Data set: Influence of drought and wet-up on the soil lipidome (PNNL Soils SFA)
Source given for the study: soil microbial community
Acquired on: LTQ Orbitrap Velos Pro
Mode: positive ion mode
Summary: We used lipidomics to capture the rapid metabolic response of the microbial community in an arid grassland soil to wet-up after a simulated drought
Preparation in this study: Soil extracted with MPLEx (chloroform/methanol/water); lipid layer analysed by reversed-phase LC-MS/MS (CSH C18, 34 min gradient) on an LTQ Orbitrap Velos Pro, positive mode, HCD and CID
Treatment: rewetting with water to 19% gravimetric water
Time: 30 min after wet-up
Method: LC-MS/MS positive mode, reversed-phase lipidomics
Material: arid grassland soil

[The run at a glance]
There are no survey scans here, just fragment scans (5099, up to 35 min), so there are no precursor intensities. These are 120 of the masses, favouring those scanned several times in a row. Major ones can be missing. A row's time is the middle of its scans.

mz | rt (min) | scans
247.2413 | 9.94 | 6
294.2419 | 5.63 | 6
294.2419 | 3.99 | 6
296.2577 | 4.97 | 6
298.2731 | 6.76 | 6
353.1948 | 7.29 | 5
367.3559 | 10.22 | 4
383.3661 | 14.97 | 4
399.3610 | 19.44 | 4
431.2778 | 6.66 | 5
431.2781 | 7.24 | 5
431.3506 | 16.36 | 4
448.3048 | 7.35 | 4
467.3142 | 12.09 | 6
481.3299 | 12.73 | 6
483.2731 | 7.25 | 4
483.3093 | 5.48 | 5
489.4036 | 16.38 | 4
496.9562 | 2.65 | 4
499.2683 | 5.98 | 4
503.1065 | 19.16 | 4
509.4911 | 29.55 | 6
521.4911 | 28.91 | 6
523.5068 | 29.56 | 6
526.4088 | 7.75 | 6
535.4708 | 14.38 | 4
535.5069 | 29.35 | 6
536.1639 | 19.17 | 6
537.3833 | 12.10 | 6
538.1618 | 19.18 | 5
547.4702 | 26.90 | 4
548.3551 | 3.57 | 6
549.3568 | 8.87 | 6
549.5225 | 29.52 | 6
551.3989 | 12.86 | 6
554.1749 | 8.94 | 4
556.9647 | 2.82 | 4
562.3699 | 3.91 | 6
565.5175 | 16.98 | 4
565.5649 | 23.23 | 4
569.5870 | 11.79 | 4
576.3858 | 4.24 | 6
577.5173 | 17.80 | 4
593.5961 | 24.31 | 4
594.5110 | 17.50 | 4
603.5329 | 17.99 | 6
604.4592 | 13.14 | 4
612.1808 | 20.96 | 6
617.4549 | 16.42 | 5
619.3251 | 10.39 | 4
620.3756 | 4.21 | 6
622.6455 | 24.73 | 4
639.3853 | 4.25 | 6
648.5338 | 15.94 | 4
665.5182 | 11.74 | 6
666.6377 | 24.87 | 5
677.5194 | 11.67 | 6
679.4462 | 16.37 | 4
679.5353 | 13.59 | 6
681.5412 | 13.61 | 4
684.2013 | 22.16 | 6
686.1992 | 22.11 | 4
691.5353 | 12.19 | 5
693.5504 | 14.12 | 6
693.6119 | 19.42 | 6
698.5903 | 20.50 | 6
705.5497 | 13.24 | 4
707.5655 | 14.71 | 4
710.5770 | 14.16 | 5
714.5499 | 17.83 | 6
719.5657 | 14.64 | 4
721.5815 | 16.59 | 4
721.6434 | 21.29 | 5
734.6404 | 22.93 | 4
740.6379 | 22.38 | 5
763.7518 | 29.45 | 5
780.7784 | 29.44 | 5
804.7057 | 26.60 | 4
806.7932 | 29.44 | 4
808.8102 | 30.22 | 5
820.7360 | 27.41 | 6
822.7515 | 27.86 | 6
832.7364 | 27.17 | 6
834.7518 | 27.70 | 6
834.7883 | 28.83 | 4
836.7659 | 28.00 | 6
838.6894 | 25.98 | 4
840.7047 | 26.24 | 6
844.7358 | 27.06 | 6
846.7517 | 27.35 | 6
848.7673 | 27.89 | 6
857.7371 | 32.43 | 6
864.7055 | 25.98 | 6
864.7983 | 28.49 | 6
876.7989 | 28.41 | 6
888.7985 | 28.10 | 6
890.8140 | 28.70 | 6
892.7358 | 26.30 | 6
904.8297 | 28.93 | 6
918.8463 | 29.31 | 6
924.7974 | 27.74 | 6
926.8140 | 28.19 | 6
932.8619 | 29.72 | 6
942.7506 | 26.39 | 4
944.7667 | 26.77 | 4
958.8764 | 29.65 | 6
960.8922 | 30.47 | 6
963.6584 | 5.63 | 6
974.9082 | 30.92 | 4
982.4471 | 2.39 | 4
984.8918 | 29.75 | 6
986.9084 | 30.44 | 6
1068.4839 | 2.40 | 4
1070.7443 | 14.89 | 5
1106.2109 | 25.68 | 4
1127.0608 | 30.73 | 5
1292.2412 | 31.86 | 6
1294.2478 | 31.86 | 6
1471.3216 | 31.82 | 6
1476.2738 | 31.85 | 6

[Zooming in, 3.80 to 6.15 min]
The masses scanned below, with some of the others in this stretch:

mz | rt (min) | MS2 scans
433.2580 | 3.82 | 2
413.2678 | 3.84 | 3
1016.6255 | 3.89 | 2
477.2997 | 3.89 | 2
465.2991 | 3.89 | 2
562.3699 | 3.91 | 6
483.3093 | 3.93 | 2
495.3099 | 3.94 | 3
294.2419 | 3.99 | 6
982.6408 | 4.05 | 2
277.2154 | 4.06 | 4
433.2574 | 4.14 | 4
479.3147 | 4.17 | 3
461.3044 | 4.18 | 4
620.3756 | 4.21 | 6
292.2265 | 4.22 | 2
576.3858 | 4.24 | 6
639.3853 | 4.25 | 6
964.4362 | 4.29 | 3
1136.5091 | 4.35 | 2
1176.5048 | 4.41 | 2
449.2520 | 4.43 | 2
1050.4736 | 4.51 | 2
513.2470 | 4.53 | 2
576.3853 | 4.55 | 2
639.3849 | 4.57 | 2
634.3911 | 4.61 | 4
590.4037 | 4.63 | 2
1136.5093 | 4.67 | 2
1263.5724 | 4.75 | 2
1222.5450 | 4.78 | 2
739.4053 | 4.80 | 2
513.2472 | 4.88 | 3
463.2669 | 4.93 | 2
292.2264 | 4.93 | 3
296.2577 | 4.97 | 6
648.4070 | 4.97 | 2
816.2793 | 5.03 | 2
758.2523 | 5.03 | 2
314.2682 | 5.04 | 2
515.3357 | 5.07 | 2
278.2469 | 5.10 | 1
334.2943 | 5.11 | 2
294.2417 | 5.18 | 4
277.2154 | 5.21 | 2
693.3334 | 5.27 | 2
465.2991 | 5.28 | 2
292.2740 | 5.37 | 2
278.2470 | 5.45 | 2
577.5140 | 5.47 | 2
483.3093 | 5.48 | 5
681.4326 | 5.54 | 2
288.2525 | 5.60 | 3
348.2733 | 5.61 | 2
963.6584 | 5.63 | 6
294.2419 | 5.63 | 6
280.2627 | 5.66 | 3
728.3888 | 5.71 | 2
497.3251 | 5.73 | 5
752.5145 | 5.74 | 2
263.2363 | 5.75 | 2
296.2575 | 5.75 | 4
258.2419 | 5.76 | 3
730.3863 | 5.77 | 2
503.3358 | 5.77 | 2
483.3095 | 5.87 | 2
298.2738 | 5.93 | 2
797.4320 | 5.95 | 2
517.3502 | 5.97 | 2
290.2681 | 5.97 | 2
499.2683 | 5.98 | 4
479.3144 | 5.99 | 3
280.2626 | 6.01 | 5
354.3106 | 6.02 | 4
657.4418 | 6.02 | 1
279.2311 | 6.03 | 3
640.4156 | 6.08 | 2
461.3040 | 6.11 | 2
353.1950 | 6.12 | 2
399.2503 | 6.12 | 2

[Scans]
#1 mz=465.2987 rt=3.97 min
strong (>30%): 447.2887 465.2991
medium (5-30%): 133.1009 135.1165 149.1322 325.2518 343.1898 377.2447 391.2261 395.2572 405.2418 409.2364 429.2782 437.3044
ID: Composition C30H41O4+; not identified further. Confidence 0.92.
Peak assignments: 465.2991 precursor; 447.2887 C30H39O3+ loss of H2O; 437.3044 C29H41O3+ loss of CO; 429.2782 C30H37O2+ loss of 2 H2O; 409.2364 C26H33O4+ loss of C4H8; 405.2418 C27H33O3+ loss of C3H8O; 395.2572 C26H35O3+ loss of C4H6O; 391.2261 C26H31O3+ loss of C4H10O; 377.2447 C26H33O2+ loss of C4H8O2; 343.1898 C21H27O4+; 325.2518 C23H33O+; 149.1322 C11H17+; 135.1165 C10H15+; 133.1009 C10H13+

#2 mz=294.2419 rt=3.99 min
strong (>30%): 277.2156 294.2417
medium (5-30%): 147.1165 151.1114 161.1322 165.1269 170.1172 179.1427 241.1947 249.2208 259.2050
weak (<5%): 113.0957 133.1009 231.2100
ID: Composition C18H32NO2+; not identified further. Confidence 1.00.
Peak assignments: 294.2417 precursor; 277.2156 C18H29O2+ loss of NH3; 259.2050 C18H27O+ loss of H2O + NH3; 249.2208 C17H29O+ loss of CH3NO; 241.1947 C18H25+ loss of 2 H2O + NH3; 231.2100 C17H27+ loss of CH5NO2; 179.1427 C12H19O+; 170.1172 C9H16NO2+; 165.1269 C11H17O+; 161.1322 C12H17+; 151.1114 C10H15O+; 147.1165 C11H15+; 133.1009 C10H13+; 113.0957 C7H13O+

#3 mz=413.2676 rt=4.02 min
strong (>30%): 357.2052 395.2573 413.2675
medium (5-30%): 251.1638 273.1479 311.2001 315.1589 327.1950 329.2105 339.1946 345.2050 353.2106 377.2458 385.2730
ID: Composition C26H37O4+; not identified further. Confidence 0.99.
Peak assignments: 413.2675 precursor; 395.2573 C26H35O3+ loss of H2O; 385.2730 C25H37O3+ loss of CO; 377.2458 C26H33O2+ loss of 2 H2O; 357.2052 C22H29O4+ loss of C4H8; 353.2106 C23H29O3+ loss of C3H8O; 345.2050 C21H29O4+ loss of C5H8; 339.1946 C22H27O3+ loss of C4H10O; 329.2105 C21H29O3+ loss of C5H8O; 327.1950 C21H27O3+ loss of C5H10O; 315.1589 C19H23O4+ loss of C7H14; 311.2001 C21H27O2+; 273.1479 C17H21O3+; 251.1638 C15H23O3+

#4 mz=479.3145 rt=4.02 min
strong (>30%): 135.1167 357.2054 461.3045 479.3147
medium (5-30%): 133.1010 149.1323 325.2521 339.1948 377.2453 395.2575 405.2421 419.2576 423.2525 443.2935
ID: Tentative composition C31H43O4+. Confidence 0.60.
Peak assignments: 479.3147 precursor; 461.3045 C31H41O3+ loss of H2O; 443.2935 C31H39O2+ loss of 2 H2O; 423.2525 C27H35O4+ loss of C4H8; 419.2576 C28H35O3+ loss of C3H8O; 405.2421 C27H33O3+ loss of C4H10O; 395.2575 C26H35O3+ loss of C5H8O; 377.2453 C26H33O2+; 357.2054 C22H29O4+; 339.1948 C22H27O3+; 325.2521 C23H33O+; 149.1323 C11H17+; 135.1167 C10H15+; 133.1010 C10H13+

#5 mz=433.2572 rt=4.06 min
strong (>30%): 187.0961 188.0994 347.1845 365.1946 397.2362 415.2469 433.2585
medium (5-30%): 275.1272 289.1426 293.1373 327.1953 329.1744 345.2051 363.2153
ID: Composition C25H37O6+; not identified further. Confidence 1.00.
Peak assignments: 433.2585 precursor; 415.2469 C25H35O5+ loss of H2O; 397.2362 C25H33O4+ loss of 2 H2O; 365.1946 C20H29O6+ loss of C5H8; 363.2153 C21H31O5+ loss of C4H6O; 347.1845 C20H27O5+ loss of C5H10O; 345.2051 C21H29O4+ loss of C4H8O2; 329.1744 C20H25O4+; 327.1953 C21H27O3+; 293.1373 C16H21O5+; 289.1426 C17H21O4+; 275.1272 C16H19O4+; 187.0961 C9H15O4+

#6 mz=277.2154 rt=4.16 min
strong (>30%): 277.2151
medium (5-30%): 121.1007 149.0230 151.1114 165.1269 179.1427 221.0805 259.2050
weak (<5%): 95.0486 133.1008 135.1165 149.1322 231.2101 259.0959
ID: Tentative composition C18H29O2+. This ion alone may not settle the call. Confidence 0.78.
Peak assignments: 277.2151 precursor; 259.2050 C18H27O+ loss of H2O; 231.2101 C17H27+ loss of CH2O2; 179.1427 C12H19O+ loss of C6H10O; 165.1269 C11H17O+; 151.1114 C10H15O+; 149.1322 C11H17+; 135.1165 C10H15+; 133.1008 C10H13+; 121.1007 C9H13+; 95.0486 C6H7O+

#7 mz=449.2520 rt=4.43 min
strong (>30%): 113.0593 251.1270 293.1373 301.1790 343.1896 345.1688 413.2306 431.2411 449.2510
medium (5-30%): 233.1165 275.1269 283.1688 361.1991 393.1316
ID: Likely formula C25H36O7 ([M+H]+, ion C25H37O7+). Confidence 0.92.
Peak assignments: 449.2510 precursor; 431.2411 C25H35O6+ loss of H2O; 413.2306 C25H33O5+ loss of 2 H2O; 361.1991 C21H29O5+ loss of C4H8O2; 345.1688 C20H25O5+; 343.1896 C21H27O4+; 301.1790 C19H25O3+; 293.1373 C16H21O5+; 283.1688 C19H23O2+; 275.1269 C16H19O4+; 251.1270 C14H19O4+; 233.1165 C14H17O3+; 113.0593 C6H9O2+

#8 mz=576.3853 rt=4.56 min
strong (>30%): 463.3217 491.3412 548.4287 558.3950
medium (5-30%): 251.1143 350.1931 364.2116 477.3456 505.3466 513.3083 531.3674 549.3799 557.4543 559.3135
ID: Tentative composition C29H50N7O5+. A better scan would help confirm this.

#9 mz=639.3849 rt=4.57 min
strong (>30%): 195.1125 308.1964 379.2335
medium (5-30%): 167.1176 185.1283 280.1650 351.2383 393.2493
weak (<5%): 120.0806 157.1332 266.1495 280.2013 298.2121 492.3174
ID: Tentative composition C34H51N6O6+. Confidence 0.82.
Peak assignments: 393.2493 C20H33N4O4+; 379.2335 C19H31N4O4+; 351.2383 C18H31N4O3+; 308.1964 C16H26N3O3+; 298.2121 C15H28N3O3+; 280.1650 C14H22N3O3+; 195.1125 C10H15N2O2+; 185.1283 C9H17N2O2+; 167.1176 C9H15N2O+; 120.0806 C8H10N+

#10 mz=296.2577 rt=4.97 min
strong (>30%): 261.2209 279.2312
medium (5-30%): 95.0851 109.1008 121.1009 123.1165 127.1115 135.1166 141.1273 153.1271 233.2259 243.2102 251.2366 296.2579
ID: Composition C18H34NO2+; not identified further. Confidence 1.00.
Peak assignments: 296.2579 precursor; 279.2312 C18H31O2+ loss of NH3; 261.2209 C18H29O+ loss of H2O + NH3; 251.2366 C17H31O+ loss of CH3NO; 243.2102 C18H27+ loss of 2 H2O + NH3; 233.2259 C17H29+ loss of CH5NO2; 153.1271 C10H17O+; 141.1273 C9H17O+; 135.1166 C10H15+; 127.1115 C8H15O+; 123.1165 C9H15+; 121.1009 C9H13+; 109.1008 C8H13+; 95.0851 C7H11+

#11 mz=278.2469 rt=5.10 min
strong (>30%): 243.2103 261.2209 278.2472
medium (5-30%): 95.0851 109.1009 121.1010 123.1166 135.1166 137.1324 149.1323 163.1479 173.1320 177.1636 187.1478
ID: Composition C18H32NO+; not identified further. Confidence 0.98.
Peak assignments: 278.2472 precursor; 261.2209 C18H29O+ loss of NH3; 243.2103 C18H27+ loss of H2O + NH3; 177.1636 C13H21+; 163.1479 C12H19+; 149.1323 C11H17+; 137.1324 C10H17+; 135.1166 C10H15+; 123.1166 C9H15+; 121.1010 C9H13+; 109.1009 C8H13+; 95.0851 C7H11+

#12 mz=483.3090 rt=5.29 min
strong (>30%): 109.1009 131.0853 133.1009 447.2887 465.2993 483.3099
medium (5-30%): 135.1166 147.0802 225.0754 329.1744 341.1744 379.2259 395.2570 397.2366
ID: Composition C30H43O5+; not identified further. Confidence 0.99.
Peak assignments: 483.3099 precursor; 465.2993 C30H41O4+ loss of H2O; 447.2887 C30H39O3+ loss of 2 H2O; 397.2366 C25H33O4+ loss of C5H10O; 395.2570 C26H35O3+ loss of C4H8O2; 379.2259 C25H31O3+; 341.1744 C21H25O4+; 329.1744 C20H25O4+; 225.0754 C11H13O5+; 147.0802 C10H11O+; 135.1166 C10H15+; 133.1009 C10H13+; 131.0853 C10H11+; 109.1009 C8H13+

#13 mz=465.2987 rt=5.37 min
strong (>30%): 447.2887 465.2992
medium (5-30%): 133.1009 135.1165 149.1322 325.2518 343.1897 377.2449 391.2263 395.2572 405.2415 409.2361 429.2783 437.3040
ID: Composition C30H41O4+; not identified further. Confidence 0.92.
Peak assignments: 465.2992 precursor; 447.2887 C30H39O3+ loss of H2O; 437.3040 C29H41O3+ loss of CO; 429.2783 C30H37O2+ loss of 2 H2O; 409.2361 C26H33O4+ loss of C4H8; 405.2415 C27H33O3+ loss of C3H8O; 395.2572 C26H35O3+ loss of C4H6O; 391.2263 C26H31O3+ loss of C4H10O; 377.2449 C26H33O2+ loss of C4H8O2; 343.1897 C21H27O4+; 325.2518 C23H33O+; 149.1322 C11H17+; 135.1165 C10H15+; 133.1009 C10H13+

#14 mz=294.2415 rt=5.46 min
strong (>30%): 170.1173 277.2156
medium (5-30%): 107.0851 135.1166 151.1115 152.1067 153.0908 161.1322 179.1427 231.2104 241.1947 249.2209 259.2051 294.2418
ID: Composition C18H32NO2+; not identified further. Confidence 1.00.
Peak assignments: 294.2418 precursor; 277.2156 C18H29O2+ loss of NH3; 259.2051 C18H27O+ loss of H2O + NH3; 249.2209 C17H29O+ loss of CH3NO; 241.1947 C18H25+ loss of 2 H2O + NH3; 231.2104 C17H27+ loss of CH5NO2; 179.1427 C12H19O+; 170.1173 C9H16NO2+; 161.1322 C12H17+; 153.0908 C9H13O2+; 152.1067 C9H14NO+; 151.1115 C10H15O+; 135.1166 C10H15+; 107.0851 C8H11+

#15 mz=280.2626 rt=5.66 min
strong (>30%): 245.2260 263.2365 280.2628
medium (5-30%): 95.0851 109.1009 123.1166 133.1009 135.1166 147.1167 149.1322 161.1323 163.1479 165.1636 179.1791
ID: Composition C18H34NO+; not identified further. Confidence 1.00.
Peak assignments: 280.2628 precursor; 263.2365 C18H31O+ loss of NH3; 245.2260 C18H29+ loss of H2O + NH3; 179.1791 C13H23+; 165.1636 C12H21+; 163.1479 C12H19+; 149.1322 C11H17+; 147.1167 C11H15+; 135.1166 C10H15+; 133.1009 C10H13+; 123.1166 C9H15+; 109.1009 C8H13+; 95.0851 C7H11+

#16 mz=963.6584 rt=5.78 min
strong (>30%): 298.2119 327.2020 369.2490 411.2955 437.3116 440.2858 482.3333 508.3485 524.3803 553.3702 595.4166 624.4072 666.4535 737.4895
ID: Likely formula C24H43N5O5 ([2M+H]+, ion C48H87N10O10+). This ion alone may not settle the call. Confidence 0.79.
Peak assignments: 298.2119 C15H28N3O3+

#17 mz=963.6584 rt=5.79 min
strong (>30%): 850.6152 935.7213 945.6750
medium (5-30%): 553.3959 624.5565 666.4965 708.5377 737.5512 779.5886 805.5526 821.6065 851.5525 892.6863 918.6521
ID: Likely formula C24H43N5O5 ([2M+H]+, ion C48H87N10O10+). This ion alone may not settle the call. Confidence 0.73.

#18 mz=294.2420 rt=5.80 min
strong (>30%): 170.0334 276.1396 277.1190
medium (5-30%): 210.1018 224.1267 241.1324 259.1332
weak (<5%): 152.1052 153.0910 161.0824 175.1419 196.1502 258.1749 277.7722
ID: Composition C18H32NO2+; not identified further. A better scan would help confirm this. Much of the strong signal is not assigned to this ion.

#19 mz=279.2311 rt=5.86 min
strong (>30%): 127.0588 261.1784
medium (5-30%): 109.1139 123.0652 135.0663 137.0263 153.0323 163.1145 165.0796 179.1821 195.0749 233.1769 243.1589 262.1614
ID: Composition C18H31O2+; not identified further. A better scan would help confirm this. Much of the strong signal is not assigned to this ion.

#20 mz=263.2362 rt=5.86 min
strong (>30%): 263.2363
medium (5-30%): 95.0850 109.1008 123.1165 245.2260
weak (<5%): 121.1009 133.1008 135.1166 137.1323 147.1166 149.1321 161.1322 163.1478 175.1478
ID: Composition C18H31O+; not identified further. Confidence 1.00.
Peak assignments: 263.2363 precursor; 245.2260 C18H29+ loss of H2O; 175.1478 C13H19+ loss of C5H12O; 163.1478 C12H19+; 161.1322 C12H17+; 149.1321 C11H17+; 147.1166 C11H15+; 137.1323 C10H17+; 135.1166 C10H15+; 133.1008 C10H13+; 123.1165 C9H15+; 121.1009 C9H13+; 109.1008 C8H13+; 95.0850 C7H11+

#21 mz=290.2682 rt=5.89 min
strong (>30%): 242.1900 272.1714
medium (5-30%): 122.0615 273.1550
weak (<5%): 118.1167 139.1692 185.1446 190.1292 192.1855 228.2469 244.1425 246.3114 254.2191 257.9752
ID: Tentative composition C16H36NO3+. A better scan would help confirm this. Much of the strong signal is not assigned to this ion.

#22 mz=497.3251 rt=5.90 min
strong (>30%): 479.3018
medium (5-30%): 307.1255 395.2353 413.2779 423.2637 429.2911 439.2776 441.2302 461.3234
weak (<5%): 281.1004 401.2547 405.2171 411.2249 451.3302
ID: Composition C31H45O5+; not identified further. A better scan would help confirm this. Much of the strong signal is not assigned to this ion.

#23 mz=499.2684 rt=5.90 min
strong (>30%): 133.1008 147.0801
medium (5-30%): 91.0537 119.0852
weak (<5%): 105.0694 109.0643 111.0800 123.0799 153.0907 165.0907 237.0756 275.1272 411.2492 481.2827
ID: Tentative composition C29H39O7+. Confidence 0.63.
Peak assignments: 147.0801 C10H11O+; 133.1008 C10H13+; 119.0852 C9H11+; 91.0537 C7H7+

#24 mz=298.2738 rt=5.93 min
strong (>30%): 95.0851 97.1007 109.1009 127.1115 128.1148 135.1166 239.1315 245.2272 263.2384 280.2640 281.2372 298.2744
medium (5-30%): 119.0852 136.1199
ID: Tentative composition C18H36NO2+. Confidence 0.53.
Peak assignments: 298.2744 precursor; 280.2640 C18H34NO+ loss of H2O; 135.1166 C10H15+; 127.1115 C8H15O+; 119.0852 C9H11+; 109.1009 C8H13+; 97.1007 C7H13+; 95.0851 C7H11+

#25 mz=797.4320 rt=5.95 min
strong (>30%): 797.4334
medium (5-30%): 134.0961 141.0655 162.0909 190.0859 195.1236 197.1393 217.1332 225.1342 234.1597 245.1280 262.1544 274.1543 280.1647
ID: Fragments with one fitting formula: 141.0655 C6H9N2O2+, 134.0961 C9H12N+. Formula: undetermined. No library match.

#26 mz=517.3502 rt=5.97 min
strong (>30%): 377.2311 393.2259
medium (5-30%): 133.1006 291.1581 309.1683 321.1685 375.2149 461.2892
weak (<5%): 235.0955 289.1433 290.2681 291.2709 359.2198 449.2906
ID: Likely formula C31H48O6 ([M+H]+, ion C31H49O6+). Confidence 0.89.
Peak assignments: 461.2892 C27H41O6+ loss of C4H8; 393.2259 C22H33O6+; 377.2311 C22H33O5+; 375.2149 C22H31O5+; 321.1685 C18H25O5+; 309.1683 C17H25O5+; 291.1581 C17H23O4+; 133.1006 C10H13+

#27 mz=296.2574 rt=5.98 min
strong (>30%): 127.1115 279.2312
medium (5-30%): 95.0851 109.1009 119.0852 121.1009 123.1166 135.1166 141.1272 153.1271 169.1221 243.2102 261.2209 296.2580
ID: Composition C18H34NO2+; not identified further. Confidence 0.98.
Peak assignments: 296.2580 precursor; 279.2312 C18H31O2+ loss of NH3; 261.2209 C18H29O+ loss of H2O + NH3; 243.2102 C18H27+ loss of 2 H2O + NH3; 169.1221 C10H17O2+; 153.1271 C10H17O+; 141.1272 C9H17O+; 135.1166 C10H15+; 127.1115 C8H15O+; 123.1166 C9H15+; 121.1009 C9H13+; 119.0852 C9H11+; 109.1009 C8H13+; 95.0851 C7H11+

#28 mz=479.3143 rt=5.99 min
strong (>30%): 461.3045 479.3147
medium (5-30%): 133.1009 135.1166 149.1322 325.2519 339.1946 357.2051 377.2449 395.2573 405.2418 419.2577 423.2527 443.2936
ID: Composition C31H43O4+; not identified further. This ion alone may not settle the call. Confidence 0.91.
Peak assignments: 479.3147 precursor; 461.3045 C31H41O3+ loss of H2O; 443.2936 C31H39O2+ loss of 2 H2O; 423.2527 C27H35O4+ loss of C4H8; 419.2577 C28H35O3+ loss of C3H8O; 405.2418 C27H33O3+ loss of C4H10O; 395.2573 C26H35O3+ loss of C5H8O; 377.2449 C26H33O2+; 357.2051 C22H29O4+; 339.1946 C22H27O3+; 325.2519 C23H33O+; 149.1322 C11H17+; 135.1166 C10H15+; 133.1009 C10H13+

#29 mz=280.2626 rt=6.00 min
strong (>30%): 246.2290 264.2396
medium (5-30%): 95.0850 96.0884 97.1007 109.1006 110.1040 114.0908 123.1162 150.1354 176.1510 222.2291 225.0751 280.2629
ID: Composition C18H34NO+; not identified further. A better scan would help confirm this. Much of the strong signal is not assigned to this ion.

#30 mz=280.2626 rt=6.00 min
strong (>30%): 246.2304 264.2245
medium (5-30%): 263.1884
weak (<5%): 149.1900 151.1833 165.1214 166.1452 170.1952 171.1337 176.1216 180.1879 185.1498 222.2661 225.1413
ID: Composition C18H34NO+; not identified further. A better scan would help confirm this. Much of the strong signal is not assigned to this ion.

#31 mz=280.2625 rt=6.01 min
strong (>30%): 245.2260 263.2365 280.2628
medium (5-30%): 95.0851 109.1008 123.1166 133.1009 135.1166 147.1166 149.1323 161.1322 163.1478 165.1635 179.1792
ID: Composition C18H34NO+; not identified further. Confidence 1.00.
Peak assignments: 280.2628 precursor; 263.2365 C18H31O+ loss of NH3; 245.2260 C18H29+ loss of H2O + NH3; 179.1792 C13H23+; 165.1635 C12H21+; 163.1478 C12H19+; 149.1323 C11H17+; 147.1166 C11H15+; 135.1166 C10H15+; 133.1009 C10H13+; 123.1166 C9H15+; 109.1008 C8H13+; 95.0851 C7H11+

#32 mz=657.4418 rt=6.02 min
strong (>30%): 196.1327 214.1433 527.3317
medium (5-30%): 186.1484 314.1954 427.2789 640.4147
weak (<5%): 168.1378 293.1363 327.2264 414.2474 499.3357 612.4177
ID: Formula C33H57N3O9, ion [M+NH4]+. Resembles Enniatin B (CC(C)C1C(=O)OC(C(C)C)C(=O)N(C)C(C(C)C)C(=O)OC(C(C)C)C(=O)N(C)C(C(C)C)C(=O)OC(C(C)C)C(=O)N1C) but not peak for peak; possibly an isomer.
Peak assignments: 640.4147 C33H58N3O9+ loss of NH3; 612.4177 C32H58N3O8+ loss of CH3NO; 527.3317 C27H47N2O8+; 427.2789 C22H39N2O6+; 214.1433 C11H20NO3+; 196.1327 C11H18NO2+

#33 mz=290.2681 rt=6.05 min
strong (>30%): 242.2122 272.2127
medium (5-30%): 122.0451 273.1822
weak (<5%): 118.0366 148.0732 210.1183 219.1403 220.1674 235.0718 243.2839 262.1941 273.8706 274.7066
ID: Tentative composition C16H36NO3+. A better scan would help confirm this.

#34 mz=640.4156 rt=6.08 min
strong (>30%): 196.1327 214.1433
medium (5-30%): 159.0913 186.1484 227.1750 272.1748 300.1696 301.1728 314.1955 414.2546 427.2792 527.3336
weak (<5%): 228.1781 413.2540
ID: Appears at about the same time as scan 32, and the two masses fit one molecule, C33H57N3O9, as [M+NH4]+ there and [M+H]+ here. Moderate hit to Enniatin B, CC(C)C1OC(=O)C(C(C)C)N(C)C(=O)C(C(C)C)OC(=O)C(C(C)C)N(C)C(=O)C(C(C)C)OC(=O)C(C(C)C)N(C)C1=O; C33H57N3O9 as [M+H]+. The formula is firmer than the structure.
Peak assignments: 427.2792 C22H39N2O6+; 314.1955 C16H28NO5+; 214.1433 C11H20NO3+; 196.1327 C11H18NO2+; 186.1484 C10H20NO2+

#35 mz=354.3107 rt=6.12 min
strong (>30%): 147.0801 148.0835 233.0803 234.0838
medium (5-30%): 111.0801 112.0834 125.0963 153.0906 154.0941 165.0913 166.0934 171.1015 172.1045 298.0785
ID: Fragments with one fitting formula: 125.0963 C8H13O+, 111.0801 C7H11O+. Formula: undetermined. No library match.

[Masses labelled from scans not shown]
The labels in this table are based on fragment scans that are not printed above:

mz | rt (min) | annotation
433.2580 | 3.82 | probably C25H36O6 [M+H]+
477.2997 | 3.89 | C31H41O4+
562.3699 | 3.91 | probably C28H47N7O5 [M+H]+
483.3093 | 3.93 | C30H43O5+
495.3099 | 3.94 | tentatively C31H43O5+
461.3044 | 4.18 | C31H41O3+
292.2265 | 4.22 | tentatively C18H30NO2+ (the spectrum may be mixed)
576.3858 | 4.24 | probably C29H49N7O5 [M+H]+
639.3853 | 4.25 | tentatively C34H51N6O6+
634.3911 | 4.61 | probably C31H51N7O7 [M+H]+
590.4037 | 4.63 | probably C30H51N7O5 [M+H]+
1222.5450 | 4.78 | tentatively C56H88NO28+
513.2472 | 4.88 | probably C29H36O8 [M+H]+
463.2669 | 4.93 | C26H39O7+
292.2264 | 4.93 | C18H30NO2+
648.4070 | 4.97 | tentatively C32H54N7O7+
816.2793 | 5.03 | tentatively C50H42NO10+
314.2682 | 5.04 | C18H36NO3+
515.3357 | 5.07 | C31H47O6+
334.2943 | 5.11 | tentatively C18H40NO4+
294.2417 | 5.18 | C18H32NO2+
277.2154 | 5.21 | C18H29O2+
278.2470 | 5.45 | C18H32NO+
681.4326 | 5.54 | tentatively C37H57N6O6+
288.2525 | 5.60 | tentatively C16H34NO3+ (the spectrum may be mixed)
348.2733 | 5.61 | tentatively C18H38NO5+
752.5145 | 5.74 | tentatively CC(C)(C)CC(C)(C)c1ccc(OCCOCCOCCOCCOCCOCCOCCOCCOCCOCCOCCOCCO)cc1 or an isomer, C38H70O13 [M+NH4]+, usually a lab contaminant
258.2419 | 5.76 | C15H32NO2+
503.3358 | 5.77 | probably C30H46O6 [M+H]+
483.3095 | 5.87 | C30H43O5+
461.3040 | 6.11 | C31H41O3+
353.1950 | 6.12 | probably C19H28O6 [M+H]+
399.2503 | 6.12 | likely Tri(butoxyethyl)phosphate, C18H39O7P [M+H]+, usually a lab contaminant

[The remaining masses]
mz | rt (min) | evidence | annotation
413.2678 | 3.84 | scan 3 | C26H37O4+
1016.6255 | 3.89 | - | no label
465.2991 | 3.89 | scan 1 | C30H41O4+
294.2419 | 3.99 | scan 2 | C18H32NO2+
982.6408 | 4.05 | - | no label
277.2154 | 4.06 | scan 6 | tentatively C18H29O2+
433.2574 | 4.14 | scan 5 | C25H37O6+
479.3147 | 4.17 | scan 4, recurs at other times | tentatively C31H43O4+ (perhaps background, or a peak's tail)
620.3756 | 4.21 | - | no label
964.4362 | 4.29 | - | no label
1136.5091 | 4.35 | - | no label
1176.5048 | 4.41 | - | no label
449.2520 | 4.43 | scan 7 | probably C25H36O7 [M+H]+
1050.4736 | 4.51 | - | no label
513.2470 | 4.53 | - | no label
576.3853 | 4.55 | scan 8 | tentatively C29H50N7O5+
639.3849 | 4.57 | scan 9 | tentatively C34H51N6O6+
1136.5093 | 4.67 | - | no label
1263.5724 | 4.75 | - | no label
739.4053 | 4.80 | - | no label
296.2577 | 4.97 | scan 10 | C18H34NO2+
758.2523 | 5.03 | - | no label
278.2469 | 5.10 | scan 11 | C18H32NO+
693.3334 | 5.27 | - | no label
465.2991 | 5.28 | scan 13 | C30H41O4+
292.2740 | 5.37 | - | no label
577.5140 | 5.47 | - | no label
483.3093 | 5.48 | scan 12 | C30H43O5+
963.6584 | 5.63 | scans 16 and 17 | probably C24H43N5O5 [2M+H]+
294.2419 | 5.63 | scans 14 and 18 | C18H32NO2+
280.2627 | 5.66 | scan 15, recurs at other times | C18H34NO+ (perhaps background, or a peak's tail)
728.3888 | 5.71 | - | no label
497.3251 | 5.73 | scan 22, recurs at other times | probably C31H45O5+ (the spectrum may be mixed) (perhaps background, or a peak's tail)
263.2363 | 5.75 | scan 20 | C18H31O+
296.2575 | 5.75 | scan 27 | C18H34NO2+
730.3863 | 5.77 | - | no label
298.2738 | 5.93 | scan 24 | tentatively C18H36NO2+
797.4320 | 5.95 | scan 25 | no label
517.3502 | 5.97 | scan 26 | probably C31H48O6 [M+H]+
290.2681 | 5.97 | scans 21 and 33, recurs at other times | tentatively C16H36NO3+ (the spectrum may be mixed) (perhaps background, or a peak's tail)
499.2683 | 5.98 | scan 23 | tentatively C29H39O7+
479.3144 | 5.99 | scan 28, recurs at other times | probably C31H43O4+ (perhaps background, or a peak's tail)
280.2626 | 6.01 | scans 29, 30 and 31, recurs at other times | probably C18H34NO+ (the spectrum may be mixed) (perhaps background, or a peak's tail)
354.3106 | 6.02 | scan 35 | no label
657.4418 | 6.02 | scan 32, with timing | probably [M+NH4]+ of the molecule that gives 640.4156 (tentatively Enniatin B or an isomer)
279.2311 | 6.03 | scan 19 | probably C18H31O2+ (the spectrum may be mixed)
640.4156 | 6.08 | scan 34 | tentatively Enniatin B or an isomer, C33H57N3O9 [M+H]+

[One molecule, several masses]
- At 6.08 min, 2 masses probably come from one molecule, tentatively Enniatin B or an isomer (C33H57N3O9): 640.4156 [M+H]+ and 657.4418 [M+NH4]+.